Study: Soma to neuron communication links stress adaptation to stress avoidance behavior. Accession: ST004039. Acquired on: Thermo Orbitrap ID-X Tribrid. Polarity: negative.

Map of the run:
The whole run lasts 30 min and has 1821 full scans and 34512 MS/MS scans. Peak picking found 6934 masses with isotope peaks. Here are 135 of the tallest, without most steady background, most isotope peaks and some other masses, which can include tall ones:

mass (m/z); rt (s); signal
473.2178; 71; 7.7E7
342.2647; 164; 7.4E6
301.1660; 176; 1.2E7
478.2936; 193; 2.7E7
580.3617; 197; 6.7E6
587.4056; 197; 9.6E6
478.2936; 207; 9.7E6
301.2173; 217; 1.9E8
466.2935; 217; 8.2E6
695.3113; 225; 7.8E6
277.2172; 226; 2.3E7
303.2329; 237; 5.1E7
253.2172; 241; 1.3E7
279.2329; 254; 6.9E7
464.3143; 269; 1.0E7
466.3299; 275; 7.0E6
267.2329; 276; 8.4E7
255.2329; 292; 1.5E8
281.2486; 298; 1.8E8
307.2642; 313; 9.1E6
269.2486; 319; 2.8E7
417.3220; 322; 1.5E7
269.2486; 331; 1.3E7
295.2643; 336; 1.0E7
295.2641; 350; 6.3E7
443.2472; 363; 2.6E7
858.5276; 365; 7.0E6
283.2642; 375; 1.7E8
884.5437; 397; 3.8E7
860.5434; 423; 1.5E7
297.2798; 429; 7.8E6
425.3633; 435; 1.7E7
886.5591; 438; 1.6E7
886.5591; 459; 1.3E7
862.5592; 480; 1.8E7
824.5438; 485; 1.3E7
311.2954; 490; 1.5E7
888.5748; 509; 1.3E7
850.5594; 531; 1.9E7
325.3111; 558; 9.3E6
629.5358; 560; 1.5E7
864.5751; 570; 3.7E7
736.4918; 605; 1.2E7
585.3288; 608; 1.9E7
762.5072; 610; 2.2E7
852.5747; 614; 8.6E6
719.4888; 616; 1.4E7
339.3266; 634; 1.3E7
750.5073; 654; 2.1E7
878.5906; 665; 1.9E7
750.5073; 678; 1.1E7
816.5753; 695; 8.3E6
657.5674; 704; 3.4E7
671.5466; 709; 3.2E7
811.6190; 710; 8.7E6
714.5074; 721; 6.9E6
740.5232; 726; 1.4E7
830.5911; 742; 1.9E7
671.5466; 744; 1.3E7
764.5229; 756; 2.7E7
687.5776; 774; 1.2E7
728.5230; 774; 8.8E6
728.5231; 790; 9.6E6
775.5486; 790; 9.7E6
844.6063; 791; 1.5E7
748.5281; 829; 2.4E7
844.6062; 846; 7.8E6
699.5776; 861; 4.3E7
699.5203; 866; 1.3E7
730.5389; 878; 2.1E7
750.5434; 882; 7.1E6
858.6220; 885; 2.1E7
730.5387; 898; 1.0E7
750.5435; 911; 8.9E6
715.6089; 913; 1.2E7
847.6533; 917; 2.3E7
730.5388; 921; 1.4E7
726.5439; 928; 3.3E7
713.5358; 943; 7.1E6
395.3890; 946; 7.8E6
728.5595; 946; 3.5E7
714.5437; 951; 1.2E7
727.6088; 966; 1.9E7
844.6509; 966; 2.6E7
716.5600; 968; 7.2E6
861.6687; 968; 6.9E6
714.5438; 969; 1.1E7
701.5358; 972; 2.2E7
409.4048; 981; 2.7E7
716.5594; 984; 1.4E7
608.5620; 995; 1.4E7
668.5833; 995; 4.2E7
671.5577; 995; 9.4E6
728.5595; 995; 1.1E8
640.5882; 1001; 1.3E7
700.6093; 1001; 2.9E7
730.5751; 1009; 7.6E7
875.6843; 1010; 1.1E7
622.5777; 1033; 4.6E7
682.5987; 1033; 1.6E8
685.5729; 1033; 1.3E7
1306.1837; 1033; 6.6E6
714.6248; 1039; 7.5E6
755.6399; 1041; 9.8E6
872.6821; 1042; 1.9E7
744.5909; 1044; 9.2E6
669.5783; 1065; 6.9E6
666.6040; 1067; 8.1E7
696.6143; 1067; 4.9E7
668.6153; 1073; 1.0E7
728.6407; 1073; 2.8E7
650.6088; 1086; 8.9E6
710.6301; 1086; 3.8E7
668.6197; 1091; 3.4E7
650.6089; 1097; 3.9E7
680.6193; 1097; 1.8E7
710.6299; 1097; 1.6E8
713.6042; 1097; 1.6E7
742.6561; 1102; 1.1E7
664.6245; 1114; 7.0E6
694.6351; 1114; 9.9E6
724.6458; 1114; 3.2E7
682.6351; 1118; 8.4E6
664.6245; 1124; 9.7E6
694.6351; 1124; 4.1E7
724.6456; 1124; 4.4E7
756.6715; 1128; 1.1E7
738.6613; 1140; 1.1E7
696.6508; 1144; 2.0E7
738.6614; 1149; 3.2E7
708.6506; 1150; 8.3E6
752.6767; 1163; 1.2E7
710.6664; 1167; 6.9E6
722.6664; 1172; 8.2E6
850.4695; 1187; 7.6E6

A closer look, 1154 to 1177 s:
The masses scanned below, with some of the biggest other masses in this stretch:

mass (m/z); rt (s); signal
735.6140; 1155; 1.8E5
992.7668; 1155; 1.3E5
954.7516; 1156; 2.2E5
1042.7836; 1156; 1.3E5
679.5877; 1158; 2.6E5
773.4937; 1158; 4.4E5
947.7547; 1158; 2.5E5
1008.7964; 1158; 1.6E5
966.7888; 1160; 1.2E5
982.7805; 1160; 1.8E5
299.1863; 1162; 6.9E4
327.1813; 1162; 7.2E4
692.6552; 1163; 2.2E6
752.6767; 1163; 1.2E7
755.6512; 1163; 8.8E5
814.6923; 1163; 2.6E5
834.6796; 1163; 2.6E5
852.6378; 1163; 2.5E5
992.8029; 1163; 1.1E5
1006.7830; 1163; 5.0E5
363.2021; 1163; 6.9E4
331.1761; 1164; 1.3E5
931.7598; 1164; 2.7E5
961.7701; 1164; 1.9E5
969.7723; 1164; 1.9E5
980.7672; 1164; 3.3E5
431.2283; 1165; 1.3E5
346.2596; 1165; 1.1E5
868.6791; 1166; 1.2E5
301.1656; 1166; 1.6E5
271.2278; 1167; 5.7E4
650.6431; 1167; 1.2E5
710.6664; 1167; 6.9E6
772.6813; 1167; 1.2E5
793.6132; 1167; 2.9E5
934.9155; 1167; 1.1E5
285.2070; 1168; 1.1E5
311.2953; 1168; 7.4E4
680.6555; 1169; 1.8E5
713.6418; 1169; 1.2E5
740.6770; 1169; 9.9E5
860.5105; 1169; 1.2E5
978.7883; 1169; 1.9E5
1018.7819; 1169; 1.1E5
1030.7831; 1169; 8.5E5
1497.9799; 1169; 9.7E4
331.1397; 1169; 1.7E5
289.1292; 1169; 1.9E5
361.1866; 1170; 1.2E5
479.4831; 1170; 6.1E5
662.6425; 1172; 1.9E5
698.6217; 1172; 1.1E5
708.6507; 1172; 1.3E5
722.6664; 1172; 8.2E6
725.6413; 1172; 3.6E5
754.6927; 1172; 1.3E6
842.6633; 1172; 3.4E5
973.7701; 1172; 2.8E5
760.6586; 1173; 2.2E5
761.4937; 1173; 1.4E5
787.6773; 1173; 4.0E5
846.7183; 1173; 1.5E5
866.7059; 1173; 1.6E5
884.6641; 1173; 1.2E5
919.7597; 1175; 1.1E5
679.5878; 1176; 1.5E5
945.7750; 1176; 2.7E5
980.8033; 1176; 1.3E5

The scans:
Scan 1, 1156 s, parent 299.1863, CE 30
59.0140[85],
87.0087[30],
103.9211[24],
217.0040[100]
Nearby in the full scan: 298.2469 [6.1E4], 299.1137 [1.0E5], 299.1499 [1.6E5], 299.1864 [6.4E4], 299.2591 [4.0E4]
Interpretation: Best ion formula, uncertain: C16H27O5-. A better scan would help confirm this. The spectrum may be mixed.

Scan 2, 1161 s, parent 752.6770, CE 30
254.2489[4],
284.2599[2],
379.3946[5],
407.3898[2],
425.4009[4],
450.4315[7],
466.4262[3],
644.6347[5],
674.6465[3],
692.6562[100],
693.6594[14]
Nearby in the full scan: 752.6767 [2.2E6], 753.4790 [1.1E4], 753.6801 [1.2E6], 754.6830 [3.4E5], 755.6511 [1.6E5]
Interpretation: Likely formula C44H87NO4 ([M+CH3COO]-, ion C46H90NO6-).
Peaks:
254.2489 C16H32NO-
379.3946 C26H51O-
450.4315 C29H56NO2-
644.6347 C43H82NO2-
692.6562 C44H86NO4- loss of C2H4O2

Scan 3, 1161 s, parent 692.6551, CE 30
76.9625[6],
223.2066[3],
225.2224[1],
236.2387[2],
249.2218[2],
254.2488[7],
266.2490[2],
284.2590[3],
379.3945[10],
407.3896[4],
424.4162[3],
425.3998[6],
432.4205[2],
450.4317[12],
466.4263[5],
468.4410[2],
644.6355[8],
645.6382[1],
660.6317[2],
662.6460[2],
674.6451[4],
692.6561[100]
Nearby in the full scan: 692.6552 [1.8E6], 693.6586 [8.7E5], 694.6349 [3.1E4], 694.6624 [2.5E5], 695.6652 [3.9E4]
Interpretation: Appears at about the same time as scan 2, and together they fit one molecule, C44H87NO4, as [M+CH3COO]- there and [M-H]- here. The ion is then C44H86NO4-.
Peaks:
223.2066 C15H27O-
225.2224 C15H29O-
236.2387 C16H30N-
249.2218 C17H29O-
254.2488 C16H32NO-
266.2490 C17H32NO-
284.2590 C17H34NO2-
379.3945 C26H51O-
407.3896 C27H51O2-
424.4162 C27H54NO2-
425.3998 C27H53O3-
432.4205 C29H54NO-
450.4317 C29H56NO2-
466.4263 C29H56NO3-
468.4410 C29H58NO3-
644.6355 C43H82NO2- loss of CH4O2
660.6317 C43H82NO3- loss of CH4O
662.6460 C43H84NO3- loss of CH2O
674.6451 C44H84NO3- loss of H2O
692.6561 C44H86NO4- (precursor)

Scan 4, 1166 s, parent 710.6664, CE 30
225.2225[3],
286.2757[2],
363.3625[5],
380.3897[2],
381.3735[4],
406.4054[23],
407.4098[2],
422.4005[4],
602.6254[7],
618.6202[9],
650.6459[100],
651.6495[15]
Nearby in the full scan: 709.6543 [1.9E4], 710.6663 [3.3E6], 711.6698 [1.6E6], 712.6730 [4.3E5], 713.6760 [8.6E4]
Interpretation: Ion formula C44H88NO5-; adduct and structure open.
Peaks:
363.3625 C25H47O-
381.3735 C25H49O2-
406.4054 C27H52NO-
422.4005 C27H52NO2-
602.6254 C41H80NO-
618.6202 C41H80NO2- loss of C3H8O3
650.6459 C42H84NO3- loss of C2H4O2

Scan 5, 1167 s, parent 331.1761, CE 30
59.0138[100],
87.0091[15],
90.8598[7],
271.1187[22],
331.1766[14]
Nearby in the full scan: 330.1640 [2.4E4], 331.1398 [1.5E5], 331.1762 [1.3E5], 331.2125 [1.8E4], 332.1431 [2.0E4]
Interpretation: Ion formula C16H27O7-; adduct and structure open.
Peaks:
59.0138 C2H3O2-
87.0091 C3H3O3-
271.1187 C13H19O6- loss of C3H8O
331.1766 C16H27O7- (precursor)

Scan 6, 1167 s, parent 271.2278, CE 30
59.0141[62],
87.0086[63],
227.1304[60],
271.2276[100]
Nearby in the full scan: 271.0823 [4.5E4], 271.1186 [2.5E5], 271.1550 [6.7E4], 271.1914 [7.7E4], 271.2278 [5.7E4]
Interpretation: Best ion formula, uncertain: C16H31O3-. The spectrum may be mixed.
Peaks:
59.0141 C2H3O2-
87.0086 C3H3O3-
271.2276 C16H31O3- (precursor)

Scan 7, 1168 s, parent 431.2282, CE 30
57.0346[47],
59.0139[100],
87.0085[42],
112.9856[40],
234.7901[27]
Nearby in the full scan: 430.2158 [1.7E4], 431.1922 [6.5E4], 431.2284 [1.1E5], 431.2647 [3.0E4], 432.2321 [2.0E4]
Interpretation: Ion formula C21H35O9-; adduct and structure open.
Peaks:
57.0346 C3H5O-
59.0139 C2H3O2-
87.0085 C3H3O3-

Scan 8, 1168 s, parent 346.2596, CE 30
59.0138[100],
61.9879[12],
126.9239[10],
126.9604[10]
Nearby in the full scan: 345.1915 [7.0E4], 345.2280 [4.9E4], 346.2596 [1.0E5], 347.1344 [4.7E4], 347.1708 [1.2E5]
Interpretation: Ion formula C18H36NO5-; adduct and structure open.
Peaks:
59.0138 C2H3O2-

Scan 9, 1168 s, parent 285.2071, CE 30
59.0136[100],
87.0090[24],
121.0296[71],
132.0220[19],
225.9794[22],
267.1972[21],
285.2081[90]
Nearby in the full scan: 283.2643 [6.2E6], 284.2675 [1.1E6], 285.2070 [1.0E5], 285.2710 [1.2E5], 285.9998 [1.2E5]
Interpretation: Ion formula C16H29O4-; adduct and structure open.
Peaks:
59.0136 C2H3O2-
87.0090 C3H3O3-
121.0296 C7H5O2-
267.1972 C16H27O3- loss of H2O
285.2081 C16H29O4- (precursor)

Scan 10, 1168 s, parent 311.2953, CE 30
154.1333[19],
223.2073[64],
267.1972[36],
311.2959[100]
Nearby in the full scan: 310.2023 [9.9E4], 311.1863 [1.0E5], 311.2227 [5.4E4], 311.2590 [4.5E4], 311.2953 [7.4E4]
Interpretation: Ion formula C20H39O2-; adduct and structure open. Likely class: Prenol lipids.
Peaks:
223.2073 C15H27O- loss of C5H12O
311.2959 C20H39O2- (precursor)

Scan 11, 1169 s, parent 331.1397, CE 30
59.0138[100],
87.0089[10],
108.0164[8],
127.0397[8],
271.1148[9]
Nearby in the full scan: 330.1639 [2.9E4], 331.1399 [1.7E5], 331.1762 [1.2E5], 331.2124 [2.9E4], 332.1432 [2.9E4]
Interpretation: Ion formula C15H23O8-; adduct and structure open.
Peaks:
59.0138 C2H3O2-
87.0089 C3H3O3-
127.0397 C6H7O3-

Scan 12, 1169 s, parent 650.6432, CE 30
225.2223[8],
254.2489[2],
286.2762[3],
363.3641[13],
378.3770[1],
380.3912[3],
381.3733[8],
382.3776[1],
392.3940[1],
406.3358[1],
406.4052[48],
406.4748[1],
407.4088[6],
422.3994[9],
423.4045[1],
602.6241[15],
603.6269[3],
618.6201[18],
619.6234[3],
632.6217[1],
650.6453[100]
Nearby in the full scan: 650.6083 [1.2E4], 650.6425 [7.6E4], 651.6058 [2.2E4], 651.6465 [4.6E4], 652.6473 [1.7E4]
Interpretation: Comes out with scan 4, and the two masses fit one molecule, C42H85NO3, as [M+CH3COO]- there and [M-H]- here. Going by this scan only: Candidate ion formulas, none certain: C42H84NO3- 0.53. Top candidate: [M-H]- of C42H85NO3. Assuming C42H84NO3-: assigned ions: 618.6201 C41H80NO2-, 602.6241 C41H80NO-, 422.3994 C27H52NO2-, 406.4052 C27H52NO-, 381.3733 C25H49O2-, 363.3641 C25H47O-, 225.2223 C15H29O-. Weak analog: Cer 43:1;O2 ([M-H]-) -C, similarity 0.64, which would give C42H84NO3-.

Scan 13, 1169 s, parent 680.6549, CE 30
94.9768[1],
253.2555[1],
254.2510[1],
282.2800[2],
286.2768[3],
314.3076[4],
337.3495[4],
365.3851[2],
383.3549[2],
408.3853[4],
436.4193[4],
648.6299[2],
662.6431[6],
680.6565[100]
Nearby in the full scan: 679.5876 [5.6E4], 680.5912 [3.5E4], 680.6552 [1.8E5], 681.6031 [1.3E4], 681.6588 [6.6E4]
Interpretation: Ion formula C43H86NO4-; adduct and structure open.

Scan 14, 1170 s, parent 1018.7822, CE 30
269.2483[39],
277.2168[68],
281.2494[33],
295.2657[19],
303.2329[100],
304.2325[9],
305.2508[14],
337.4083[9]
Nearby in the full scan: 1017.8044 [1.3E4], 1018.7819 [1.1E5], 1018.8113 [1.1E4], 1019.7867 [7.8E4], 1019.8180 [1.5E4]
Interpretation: Best ion formula, uncertain: C60H109NO9P-.
Peaks:
269.2483 C17H33O2-
277.2168 C18H29O2-
281.2494 C18H33O2-
303.2329 C20H31O2-
Candidates for C60H110NO9P [M-H]-, with the chance of each:
CCC=CCC=CCC=CCC=CCCCCCCC(=O)OC(COC(=O)CCCCCCCCCCCCCCCC)COP(=O)(O)OCCNC(=O)CCCCCCCCCCCCCCCCC (0.05)
CCCCCC=CCC=CCC=CCCCCC(=O)OC(COC(=O)CCCCCCCCCCCCCCCCCC)COP(=O)(O)OCCNC(=O)CCCCCCCCCC=CCCCCCC (0.04)
CCC=CCC=CCC=CCCCCCCCC(=O)OCC(COP(=O)(O)OCCNC(=O)CCCCCCCC=CCCCCCCCC)OC(=O)CCCCCCCCCCCCCCCCCC (0.04)
not listed (0.87)

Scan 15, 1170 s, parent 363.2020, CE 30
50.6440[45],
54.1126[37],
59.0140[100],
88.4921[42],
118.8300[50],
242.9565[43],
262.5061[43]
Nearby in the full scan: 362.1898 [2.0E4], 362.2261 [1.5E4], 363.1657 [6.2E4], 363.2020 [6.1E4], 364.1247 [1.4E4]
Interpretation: Ion formula C17H31O8-; adduct and structure open. A better scan would help confirm this. Some main peaks are unassigned, so the spectrum may be mixed. The spectrum may be mixed.

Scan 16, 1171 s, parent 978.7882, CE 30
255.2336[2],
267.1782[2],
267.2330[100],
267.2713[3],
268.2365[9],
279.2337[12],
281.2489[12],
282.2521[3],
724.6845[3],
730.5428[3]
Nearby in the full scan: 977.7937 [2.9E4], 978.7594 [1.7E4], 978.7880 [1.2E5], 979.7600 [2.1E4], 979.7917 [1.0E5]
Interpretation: Likely formula C58H110NO8P ([M-H]-, ion C58H109NO8P-). Likely class: Glycerophospholipids. A better scan would help confirm this.
Peaks:
267.2330 C17H31O2-
279.2337 C18H31O2-
281.2489 C18H33O2-
Candidates for C58H110NO8P [M-H]-, with the chance of each:
CCCCCCCCC=CCCCCCCCC(=O)NCCOP(=O)(O)OCC(COC=CCCCCCCCCCCCCC(C)C)OC(=O)CCCCC=CCCCCCCCCCCC (0.17)
CCCCCCCCC=CCCCCCCC=COCC(COP(=O)(O)OCCNC(=O)CCCCCCCC=CCCCCCCCC)OC(=O)CCCCCCCCCCCCCCCC (0.04)
not listed (0.79)

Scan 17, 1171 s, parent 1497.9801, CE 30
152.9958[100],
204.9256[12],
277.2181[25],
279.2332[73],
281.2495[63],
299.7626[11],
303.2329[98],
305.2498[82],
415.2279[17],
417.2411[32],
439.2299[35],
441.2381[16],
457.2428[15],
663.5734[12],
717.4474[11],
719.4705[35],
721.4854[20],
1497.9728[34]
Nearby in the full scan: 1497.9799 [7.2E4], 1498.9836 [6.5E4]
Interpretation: Likely formula C85H144O17P2 ([M-H]-, ion C85H143O17P2-). Likely class: Glycerophospholipids.
Peaks:
152.9958 C3H6O5P-
277.2181 C18H29O2-
279.2332 C18H31O2-
281.2495 C18H33O2-
303.2329 C20H31O2-
415.2279 C28H31O3-
417.2411 C21H38O6P-
1497.9728 C85H143O17P2- (precursor)

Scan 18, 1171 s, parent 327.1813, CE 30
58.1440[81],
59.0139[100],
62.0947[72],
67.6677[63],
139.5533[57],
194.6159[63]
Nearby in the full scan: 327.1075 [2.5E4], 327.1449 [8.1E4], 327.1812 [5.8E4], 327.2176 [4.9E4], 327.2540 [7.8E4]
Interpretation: Best ion formula, uncertain: C17H27O6-. A better scan would help confirm this. Some main peaks are unassigned, so the spectrum may be mixed. The spectrum may be mixed.

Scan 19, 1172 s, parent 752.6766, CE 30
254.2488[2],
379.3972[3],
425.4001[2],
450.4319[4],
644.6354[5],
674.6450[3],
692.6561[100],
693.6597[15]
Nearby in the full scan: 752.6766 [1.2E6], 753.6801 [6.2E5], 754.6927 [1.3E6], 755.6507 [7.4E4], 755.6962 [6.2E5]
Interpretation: Likely formula C44H87NO4 ([M+CH3COO]-, ion C46H90NO6-). Likely class: Sphingolipids.
Peaks:
450.4319 C29H56NO2-
644.6354 C43H82NO2-
692.6561 C44H86NO4- loss of C2H4O2

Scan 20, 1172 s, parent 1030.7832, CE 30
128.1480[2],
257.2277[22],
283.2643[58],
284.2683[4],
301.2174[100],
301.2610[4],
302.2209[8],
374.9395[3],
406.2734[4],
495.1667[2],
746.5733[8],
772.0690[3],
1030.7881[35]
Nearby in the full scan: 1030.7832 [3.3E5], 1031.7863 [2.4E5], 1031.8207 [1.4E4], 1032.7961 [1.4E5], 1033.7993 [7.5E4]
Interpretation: Likely formula C61H110NO9P ([M-H]-, ion C61H109NO9P-). Likely class: Glycerophospholipids.
Peaks:
257.2277 C19H29-
283.2643 C18H35O2-
301.2174 C20H29O2-
1030.7881 C61H109NO9P- (precursor)

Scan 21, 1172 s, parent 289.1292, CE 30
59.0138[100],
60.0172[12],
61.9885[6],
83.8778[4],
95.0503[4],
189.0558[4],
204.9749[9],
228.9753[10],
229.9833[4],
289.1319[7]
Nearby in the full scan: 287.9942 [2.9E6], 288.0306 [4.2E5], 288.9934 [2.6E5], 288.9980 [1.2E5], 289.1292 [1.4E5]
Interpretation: Ion formula C13H21O7-; adduct and structure open. This ion alone may not settle the call.
Peaks:
59.0138 C2H3O2-
289.1319 C13H21O7- (precursor)

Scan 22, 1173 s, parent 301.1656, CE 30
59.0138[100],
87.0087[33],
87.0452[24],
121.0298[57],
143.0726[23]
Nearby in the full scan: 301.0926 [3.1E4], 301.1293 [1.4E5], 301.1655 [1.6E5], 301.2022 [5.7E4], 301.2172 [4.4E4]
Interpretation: Ion formula C15H25O6-; adduct and structure open.
Peaks:
59.0138 C2H3O2-
87.0087 C3H3O3-
87.0452 C4H7O2-
121.0298 C7H5O2-

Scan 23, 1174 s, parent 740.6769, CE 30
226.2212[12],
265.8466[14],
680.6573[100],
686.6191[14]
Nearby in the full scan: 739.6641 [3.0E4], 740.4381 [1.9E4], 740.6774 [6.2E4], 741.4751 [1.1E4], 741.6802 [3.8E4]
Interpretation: Ion formula C45H90NO6-; adduct and structure open. Likely class: Sphingolipids.
Peaks:
680.6573 C43H86NO4- loss of C2H4O2

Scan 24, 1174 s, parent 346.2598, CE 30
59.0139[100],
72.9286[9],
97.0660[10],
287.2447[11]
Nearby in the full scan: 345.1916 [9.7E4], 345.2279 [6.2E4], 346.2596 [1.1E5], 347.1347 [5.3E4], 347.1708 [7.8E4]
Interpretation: Ion formula C18H36NO5-; adduct and structure open.
Peaks:
59.0139 C2H3O2-
97.0660 C6H9O-

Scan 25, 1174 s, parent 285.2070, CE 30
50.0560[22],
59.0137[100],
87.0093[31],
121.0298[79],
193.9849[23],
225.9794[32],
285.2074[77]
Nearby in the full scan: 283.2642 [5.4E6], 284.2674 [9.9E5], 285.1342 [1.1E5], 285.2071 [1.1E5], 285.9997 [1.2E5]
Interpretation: Ion formula C16H29O4-; adduct and structure open.
Peaks:
59.0137 C2H3O2-
87.0093 C3H3O3-
121.0298 C7H5O2-
285.2074 C16H29O4- (precursor)

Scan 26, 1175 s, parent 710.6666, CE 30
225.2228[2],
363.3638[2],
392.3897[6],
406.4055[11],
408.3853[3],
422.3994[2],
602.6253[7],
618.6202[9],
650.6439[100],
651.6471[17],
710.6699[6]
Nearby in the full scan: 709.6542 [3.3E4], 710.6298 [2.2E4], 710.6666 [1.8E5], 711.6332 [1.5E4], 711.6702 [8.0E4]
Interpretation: Lipid Cer 42:0;O2 (C42H85NO3, [M+CH3COO]-), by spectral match. Only the total of carbons and double bonds is known.
Peaks:
408.3853 C26H50NO2-
618.6202 C41H80NO2- loss of C3H8O3
650.6439 C42H84NO3- loss of C2H4O2
710.6699 C44H88NO5- (precursor)

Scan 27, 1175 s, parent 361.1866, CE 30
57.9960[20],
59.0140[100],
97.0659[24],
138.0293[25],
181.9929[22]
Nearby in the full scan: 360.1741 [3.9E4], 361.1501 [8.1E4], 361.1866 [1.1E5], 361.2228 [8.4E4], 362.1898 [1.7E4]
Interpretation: Ion formula C17H29O8-; adduct and structure open.
Peaks:
59.0140 C2H3O2-
97.0659 C6H9O-

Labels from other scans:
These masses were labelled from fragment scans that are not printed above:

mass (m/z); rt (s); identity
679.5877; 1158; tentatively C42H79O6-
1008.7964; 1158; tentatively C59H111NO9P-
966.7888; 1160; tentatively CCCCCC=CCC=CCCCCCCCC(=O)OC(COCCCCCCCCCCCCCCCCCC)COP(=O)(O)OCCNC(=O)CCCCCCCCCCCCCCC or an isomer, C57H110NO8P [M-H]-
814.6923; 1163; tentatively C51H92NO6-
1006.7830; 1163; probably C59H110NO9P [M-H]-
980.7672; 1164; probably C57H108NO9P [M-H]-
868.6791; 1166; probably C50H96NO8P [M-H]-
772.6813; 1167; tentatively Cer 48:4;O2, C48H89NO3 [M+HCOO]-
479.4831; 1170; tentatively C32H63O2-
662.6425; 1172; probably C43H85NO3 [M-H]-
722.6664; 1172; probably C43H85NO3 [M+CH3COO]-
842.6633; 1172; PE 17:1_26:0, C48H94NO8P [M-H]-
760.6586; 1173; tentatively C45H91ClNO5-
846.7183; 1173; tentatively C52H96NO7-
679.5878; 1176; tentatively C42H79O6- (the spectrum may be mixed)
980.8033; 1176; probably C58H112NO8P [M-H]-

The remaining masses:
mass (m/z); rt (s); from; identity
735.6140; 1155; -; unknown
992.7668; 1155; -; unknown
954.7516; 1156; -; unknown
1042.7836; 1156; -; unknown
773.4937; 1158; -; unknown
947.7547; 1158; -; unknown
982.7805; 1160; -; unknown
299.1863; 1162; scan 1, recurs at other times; tentatively C16H27O5- (the spectrum may be mixed) (perhaps background, or a peak's tail)
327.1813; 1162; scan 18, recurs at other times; tentatively C17H27O6- (the spectrum may be mixed) (perhaps background, or a peak's tail)
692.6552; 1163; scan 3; C44H86NO4-
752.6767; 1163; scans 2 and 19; probably C44H87NO4 [M+CH3COO]-
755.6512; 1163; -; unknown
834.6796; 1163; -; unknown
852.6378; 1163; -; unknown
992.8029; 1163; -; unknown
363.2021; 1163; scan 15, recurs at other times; probably C17H31O8- (the spectrum may be mixed) (perhaps background, or a peak's tail)
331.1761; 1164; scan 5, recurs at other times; C16H27O7- (perhaps background, or a peak's tail)
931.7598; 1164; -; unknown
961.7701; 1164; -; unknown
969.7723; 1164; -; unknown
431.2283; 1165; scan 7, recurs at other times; C21H35O9- (perhaps background, or a peak's tail)
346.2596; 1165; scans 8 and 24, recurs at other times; C18H36NO5- (perhaps background, or a peak's tail)
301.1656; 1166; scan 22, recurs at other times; C15H25O6- (perhaps background, or a peak's tail)
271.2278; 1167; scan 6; tentatively C16H31O3- (the spectrum may be mixed)
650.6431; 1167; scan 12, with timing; probably [M-H]- of the molecule that gives 710.6664 (putatively Cer 42:0;O2)
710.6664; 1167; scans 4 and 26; putatively Cer 42:0;O2, C42H85NO3 [M+CH3COO]-
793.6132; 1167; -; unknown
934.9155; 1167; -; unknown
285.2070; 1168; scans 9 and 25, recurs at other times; C16H29O4- (perhaps background, or a peak's tail)
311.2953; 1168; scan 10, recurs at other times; C20H39O2- (perhaps background, or a peak's tail)
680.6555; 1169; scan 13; probably C43H86NO4-
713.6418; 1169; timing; probably [M+NO3]- of the molecule that gives 710.6664 (putatively Cer 42:0;O2)
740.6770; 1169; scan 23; C45H90NO6-
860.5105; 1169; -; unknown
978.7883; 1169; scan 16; probably C58H110NO8P [M-H]-
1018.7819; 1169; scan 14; tentatively C60H109NO9P-
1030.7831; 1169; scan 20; probably C61H110NO9P [M-H]-
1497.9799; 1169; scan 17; probably C85H144O17P2 [M-H]-
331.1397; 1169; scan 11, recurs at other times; C15H23O8- (perhaps background, or a peak's tail)
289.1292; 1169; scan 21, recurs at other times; probably C13H21O7- (perhaps background, or a peak's tail)
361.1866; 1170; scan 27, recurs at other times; C17H29O8- (perhaps background, or a peak's tail)
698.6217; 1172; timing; probably [M+Cl]- of the molecule that gives 722.6664 (C43H85NO3)
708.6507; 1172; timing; probably [M+HCOO]- of the molecule that gives 722.6664 (C43H85NO3)
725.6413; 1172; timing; probably [M+NO3]- of the molecule that gives 722.6664 (C43H85NO3)
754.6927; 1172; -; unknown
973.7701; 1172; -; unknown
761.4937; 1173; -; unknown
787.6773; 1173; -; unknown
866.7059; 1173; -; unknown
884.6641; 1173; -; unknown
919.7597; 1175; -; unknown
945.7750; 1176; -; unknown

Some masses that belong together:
- At 1167 s, 3 masses probably come from one molecule, putatively Cer 42:0;O2 (C42H85NO3): 710.6664 [M+CH3COO]-, 650.6431 [M-H]- and 713.6418 [M+NO3]-.
- At 1172 s, 4 masses probably come from one molecule, C43H85NO3: 722.6664 [M+CH3COO]-, 708.6507 [M+HCOO]-, 698.6217 [M+Cl]- and 725.6413 [M+NO3]-.